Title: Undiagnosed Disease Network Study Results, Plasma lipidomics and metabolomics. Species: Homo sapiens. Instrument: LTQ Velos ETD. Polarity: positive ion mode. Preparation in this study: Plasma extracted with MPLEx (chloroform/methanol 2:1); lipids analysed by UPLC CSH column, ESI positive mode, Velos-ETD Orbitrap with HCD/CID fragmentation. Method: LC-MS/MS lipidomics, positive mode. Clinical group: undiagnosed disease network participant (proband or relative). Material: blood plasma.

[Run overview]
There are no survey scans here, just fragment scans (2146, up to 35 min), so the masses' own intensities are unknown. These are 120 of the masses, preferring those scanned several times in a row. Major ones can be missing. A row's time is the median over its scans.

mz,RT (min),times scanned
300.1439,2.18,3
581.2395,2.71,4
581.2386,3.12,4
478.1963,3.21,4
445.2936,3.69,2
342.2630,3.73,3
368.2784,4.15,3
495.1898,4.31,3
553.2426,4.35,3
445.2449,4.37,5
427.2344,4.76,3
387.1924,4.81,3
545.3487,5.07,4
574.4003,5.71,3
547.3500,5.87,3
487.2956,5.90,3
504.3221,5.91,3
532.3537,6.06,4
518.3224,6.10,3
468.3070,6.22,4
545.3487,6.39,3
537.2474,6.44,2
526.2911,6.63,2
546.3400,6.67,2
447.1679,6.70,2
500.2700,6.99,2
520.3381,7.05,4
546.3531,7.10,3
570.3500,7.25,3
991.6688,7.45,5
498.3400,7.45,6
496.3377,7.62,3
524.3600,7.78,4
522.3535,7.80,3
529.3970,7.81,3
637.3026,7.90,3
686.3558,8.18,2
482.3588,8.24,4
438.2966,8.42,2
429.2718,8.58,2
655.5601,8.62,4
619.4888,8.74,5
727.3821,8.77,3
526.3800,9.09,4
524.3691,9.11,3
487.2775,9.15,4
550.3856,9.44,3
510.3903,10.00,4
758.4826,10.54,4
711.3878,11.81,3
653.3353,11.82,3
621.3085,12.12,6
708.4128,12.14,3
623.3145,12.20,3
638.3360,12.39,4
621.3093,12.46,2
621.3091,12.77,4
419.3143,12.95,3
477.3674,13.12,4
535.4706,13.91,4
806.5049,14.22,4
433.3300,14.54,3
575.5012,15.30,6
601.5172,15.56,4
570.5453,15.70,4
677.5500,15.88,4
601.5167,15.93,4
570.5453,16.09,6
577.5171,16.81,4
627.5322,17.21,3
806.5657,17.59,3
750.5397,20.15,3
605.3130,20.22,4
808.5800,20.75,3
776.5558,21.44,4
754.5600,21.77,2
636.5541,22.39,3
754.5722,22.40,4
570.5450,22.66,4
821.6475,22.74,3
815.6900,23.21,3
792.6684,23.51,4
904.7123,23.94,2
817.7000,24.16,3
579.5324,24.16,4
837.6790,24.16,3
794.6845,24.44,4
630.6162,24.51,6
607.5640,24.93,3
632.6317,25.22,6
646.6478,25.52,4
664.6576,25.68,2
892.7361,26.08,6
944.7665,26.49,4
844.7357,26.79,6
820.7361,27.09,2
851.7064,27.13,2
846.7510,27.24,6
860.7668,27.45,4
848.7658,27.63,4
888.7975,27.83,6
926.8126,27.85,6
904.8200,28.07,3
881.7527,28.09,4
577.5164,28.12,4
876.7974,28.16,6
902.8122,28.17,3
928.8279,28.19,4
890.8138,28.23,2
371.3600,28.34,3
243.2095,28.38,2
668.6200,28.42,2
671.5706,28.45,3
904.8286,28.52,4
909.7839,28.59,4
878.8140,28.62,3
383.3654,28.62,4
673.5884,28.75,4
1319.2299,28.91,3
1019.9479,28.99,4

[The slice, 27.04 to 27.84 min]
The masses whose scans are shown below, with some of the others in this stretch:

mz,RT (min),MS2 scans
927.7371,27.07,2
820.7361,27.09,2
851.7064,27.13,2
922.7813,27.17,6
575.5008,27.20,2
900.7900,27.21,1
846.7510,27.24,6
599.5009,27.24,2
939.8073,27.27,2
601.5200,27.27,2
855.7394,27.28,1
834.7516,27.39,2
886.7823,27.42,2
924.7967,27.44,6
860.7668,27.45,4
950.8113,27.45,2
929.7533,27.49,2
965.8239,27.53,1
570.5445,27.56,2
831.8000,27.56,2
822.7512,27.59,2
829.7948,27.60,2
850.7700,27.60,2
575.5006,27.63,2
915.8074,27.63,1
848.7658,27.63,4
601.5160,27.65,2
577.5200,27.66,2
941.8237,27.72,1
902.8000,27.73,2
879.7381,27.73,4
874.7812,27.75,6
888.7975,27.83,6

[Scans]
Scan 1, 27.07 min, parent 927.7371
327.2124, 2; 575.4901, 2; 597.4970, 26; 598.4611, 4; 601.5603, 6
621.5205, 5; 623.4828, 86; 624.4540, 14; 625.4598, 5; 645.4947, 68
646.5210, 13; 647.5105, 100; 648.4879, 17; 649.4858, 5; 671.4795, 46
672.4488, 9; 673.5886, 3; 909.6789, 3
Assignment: Ion formula C59H100NaO6+; adduct and structure open. A better scan would help confirm this.

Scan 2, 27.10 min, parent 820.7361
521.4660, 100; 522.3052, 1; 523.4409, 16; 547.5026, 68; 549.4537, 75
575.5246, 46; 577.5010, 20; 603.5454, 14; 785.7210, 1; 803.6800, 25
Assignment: Best ion formula, uncertain: C51H98NO6+.

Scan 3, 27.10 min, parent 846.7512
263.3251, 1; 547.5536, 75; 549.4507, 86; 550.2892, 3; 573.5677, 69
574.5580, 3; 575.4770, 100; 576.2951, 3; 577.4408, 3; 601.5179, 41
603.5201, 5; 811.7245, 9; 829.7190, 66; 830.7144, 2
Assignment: Ion formula C53H100NO6+; adduct and structure open.

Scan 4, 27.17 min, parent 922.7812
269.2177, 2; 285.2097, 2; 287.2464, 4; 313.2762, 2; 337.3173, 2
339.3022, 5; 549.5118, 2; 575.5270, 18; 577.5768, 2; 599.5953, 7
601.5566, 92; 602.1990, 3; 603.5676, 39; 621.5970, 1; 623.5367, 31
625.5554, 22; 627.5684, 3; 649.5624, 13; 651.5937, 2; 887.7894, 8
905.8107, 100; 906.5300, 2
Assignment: Best ion formula, uncertain: C59H104NO6+. Confidence 0.77.
Peak assignments:
- 649.5624 C40H75NO5+•
- 625.5554 C42H73O3+
- 623.5367 C42H71O3+
- 603.5676 C40H75O3+
- 601.5566 C43H71N+•
- 599.5953 C38H79O4+
- 575.5270 C37H69NO3+•

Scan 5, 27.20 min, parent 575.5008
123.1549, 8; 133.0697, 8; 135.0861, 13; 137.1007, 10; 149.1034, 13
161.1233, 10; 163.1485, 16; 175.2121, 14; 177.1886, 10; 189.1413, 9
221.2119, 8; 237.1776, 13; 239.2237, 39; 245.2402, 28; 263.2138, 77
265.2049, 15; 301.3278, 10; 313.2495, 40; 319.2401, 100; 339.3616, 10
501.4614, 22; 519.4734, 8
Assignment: Ion formula C37H67O4+; adduct and structure open. A better scan would help confirm this. Much of the strong signal is not assigned to this ion.

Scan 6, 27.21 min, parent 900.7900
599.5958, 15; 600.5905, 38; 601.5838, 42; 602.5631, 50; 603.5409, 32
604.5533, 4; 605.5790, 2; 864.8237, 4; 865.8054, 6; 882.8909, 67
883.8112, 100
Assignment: Best ion formula, uncertain: C57H104NO6+. What was isolated is the M+2 isotope of that ion.

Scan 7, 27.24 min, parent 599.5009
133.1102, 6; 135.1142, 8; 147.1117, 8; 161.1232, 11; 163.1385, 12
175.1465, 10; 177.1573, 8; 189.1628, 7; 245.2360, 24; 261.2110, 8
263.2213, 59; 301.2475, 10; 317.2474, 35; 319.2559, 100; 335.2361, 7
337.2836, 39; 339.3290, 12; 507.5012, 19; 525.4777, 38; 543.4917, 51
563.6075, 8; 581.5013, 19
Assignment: Best ion formula, uncertain: C39H67O4+. Much of the strong signal is not assigned to this ion.

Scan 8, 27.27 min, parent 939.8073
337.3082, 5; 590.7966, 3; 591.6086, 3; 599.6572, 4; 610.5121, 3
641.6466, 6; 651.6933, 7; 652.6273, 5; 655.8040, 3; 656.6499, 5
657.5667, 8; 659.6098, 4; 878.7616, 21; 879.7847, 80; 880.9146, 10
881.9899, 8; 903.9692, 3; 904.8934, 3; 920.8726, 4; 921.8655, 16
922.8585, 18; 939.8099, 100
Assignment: Best ion formula, uncertain: C59H107N2O6+. This ion alone may not settle the call.

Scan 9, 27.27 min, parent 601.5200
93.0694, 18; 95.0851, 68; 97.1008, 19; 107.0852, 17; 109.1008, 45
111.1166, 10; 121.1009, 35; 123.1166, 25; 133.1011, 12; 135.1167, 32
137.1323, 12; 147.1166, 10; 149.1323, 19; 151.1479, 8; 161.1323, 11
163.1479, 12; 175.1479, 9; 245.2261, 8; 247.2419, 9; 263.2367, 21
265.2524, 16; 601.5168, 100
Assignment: Ion C39H69O4+, likely [M+H-H2O]+ of C39H70O5; structure open. Confidence 0.85.
Peak assignments:
- 601.5168 C39H69O4+ (precursor)
- 265.2524 C18H33O+
- 263.2367 C18H31O+
- 247.2419 C18H31+
- 245.2261 C18H29+
- 175.1479 C13H19+
- 163.1479 C12H19+
- 161.1323 C12H17+
- 151.1479 C11H19+
- 149.1323 C11H17+
- 147.1166 C11H15+
- 137.1323 C10H17+
- 135.1167 C10H15+
- 133.1011 C10H13+
- 123.1166 C9H15+
- 121.1009 C9H13+
- 111.1166 C8H15+
- 109.1008 C8H13+
- 107.0852 C8H11+
- 97.1008 C7H13+
- 95.0851 C7H11+
- 93.0694 C7H9+

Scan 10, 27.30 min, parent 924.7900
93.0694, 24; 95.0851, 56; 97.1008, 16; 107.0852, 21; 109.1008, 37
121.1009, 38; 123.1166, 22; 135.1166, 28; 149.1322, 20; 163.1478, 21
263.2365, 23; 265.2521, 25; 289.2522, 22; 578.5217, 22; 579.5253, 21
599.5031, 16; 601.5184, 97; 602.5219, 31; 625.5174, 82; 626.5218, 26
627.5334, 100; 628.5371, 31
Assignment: Best ion formula, uncertain: C59H104NO6+.

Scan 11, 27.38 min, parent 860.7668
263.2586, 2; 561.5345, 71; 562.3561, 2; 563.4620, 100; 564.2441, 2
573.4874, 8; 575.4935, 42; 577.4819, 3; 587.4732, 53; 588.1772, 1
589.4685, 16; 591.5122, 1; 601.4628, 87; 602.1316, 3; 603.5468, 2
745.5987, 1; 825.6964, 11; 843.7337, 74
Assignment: Ion formula C54H102NO6+; adduct and structure open.

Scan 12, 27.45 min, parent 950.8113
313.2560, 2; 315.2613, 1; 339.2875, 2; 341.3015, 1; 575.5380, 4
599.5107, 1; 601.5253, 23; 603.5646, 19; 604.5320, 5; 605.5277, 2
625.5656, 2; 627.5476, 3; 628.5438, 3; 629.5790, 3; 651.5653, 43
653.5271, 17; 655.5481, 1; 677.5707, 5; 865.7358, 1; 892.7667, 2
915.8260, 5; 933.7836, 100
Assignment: Ion formula C61H108NO6+; adduct and structure open. A better scan would help confirm this.

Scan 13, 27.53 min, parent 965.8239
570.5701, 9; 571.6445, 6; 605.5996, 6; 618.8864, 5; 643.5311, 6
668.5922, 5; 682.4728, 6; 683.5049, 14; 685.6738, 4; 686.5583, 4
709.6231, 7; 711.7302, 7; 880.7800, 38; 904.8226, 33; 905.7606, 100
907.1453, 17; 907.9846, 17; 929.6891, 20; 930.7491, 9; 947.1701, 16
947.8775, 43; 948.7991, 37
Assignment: Best ion formula, uncertain: C61H109N2O6+. This ion alone may not settle the call.

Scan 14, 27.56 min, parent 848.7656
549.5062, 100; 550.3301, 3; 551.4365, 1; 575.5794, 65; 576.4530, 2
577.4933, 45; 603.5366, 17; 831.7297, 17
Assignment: Best ion formula, uncertain: C53H102NO6+.

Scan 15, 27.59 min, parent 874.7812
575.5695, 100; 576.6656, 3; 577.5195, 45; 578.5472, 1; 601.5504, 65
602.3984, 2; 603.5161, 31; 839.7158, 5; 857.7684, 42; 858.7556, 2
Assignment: Best ion formula, uncertain: C55H104NO6+. A better scan would help confirm this. Much of the strong signal is not assigned to this ion.

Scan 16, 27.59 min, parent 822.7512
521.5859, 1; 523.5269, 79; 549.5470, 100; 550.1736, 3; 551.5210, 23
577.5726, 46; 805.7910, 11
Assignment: Best ion formula, uncertain: C51H100NO6+.

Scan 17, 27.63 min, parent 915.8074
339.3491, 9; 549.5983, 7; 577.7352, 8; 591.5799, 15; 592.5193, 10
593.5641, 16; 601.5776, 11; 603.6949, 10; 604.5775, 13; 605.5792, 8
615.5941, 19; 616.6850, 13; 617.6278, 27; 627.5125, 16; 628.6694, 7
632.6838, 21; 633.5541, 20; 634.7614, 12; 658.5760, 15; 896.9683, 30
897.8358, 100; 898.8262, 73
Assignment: Best ion formula, uncertain: C57H107N2O6+. This ion alone may not settle the call.

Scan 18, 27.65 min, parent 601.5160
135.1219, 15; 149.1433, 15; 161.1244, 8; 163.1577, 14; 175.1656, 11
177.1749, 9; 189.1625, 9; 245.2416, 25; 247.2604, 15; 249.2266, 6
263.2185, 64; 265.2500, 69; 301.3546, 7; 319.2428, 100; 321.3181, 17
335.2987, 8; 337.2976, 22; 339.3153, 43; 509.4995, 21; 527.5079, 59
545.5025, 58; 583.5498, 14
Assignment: Best ion formula, uncertain: C39H69O4+. A better scan would help confirm this.

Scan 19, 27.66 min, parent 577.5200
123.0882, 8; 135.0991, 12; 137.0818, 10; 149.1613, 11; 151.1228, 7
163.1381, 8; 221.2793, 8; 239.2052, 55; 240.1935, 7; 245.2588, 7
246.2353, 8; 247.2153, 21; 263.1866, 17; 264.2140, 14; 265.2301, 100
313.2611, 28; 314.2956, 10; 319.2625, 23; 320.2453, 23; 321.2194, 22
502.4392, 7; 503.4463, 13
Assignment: Fragments with one fitting formula: 151.1228 C9H15N2+, 137.0818 C6H9N4+.

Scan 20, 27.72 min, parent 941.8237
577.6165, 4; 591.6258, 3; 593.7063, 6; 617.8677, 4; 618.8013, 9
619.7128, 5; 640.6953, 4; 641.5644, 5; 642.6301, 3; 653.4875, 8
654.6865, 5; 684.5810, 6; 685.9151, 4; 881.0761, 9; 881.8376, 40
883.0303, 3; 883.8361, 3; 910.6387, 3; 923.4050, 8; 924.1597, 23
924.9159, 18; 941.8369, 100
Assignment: Best ion formula, uncertain: C59H109N2O6+. This ion alone may not settle the call.

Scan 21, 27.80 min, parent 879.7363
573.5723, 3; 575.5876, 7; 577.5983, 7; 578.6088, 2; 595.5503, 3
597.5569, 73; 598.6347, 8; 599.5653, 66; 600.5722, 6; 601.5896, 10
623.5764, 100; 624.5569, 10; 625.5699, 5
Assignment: Ion C55H100NaO6+, likely [M+Na]+ of C55H100O6; structure open. A better scan would help confirm this. Confidence 0.92.
Peak assignments:
- 623.5764 C43H75O2+

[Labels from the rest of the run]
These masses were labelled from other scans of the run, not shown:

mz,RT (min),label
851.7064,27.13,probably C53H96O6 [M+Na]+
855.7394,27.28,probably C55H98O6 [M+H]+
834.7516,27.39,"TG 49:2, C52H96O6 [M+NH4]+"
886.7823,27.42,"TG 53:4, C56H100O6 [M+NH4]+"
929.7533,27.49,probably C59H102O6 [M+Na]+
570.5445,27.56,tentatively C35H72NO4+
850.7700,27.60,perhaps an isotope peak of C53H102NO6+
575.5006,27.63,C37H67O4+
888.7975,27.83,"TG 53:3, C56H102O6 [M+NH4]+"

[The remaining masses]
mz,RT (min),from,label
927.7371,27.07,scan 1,probably C59H100NaO6+
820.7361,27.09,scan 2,tentatively C51H98NO6+
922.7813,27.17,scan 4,tentatively C59H104NO6+
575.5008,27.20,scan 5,probably C37H67O4+ (the spectrum may be mixed)
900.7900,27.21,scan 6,perhaps an isotope peak of C57H104NO6+
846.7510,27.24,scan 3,probably C53H100NO6+
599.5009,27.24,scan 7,tentatively C39H67O4+ (the spectrum may be mixed)
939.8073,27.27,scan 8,tentatively C59H107N2O6+
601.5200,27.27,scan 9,probably C39H70O5 [M+H-H2O]+
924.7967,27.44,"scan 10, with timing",probably [M+NH4]+ of the molecule that gives 929.7533 (C59H102O6)
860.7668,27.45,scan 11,probably C54H102NO6+
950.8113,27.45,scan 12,probably C61H108NO6+
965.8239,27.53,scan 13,tentatively C61H109N2O6+
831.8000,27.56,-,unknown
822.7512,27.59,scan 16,tentatively C51H100NO6+
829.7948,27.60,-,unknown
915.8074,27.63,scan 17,tentatively C57H107N2O6+
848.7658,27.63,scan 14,tentatively C53H102NO6+
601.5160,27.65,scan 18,tentatively C39H69O4+
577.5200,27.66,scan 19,unknown
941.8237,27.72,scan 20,tentatively C59H109N2O6+
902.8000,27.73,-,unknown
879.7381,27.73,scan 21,probably C55H100O6 [M+Na]+
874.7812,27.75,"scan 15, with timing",probably [M+NH4]+ of the molecule that gives 879.7381 (C55H100O6)

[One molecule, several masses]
- At 27.49 min, 2 masses probably come from one molecule, C59H102O6: 929.7533 [M+Na]+ and 924.7967 [M+NH4]+.
- At 27.73 min, 2 masses probably come from one molecule, C55H100O6: 879.7381 [M+Na]+ and 874.7812 [M+NH4]+.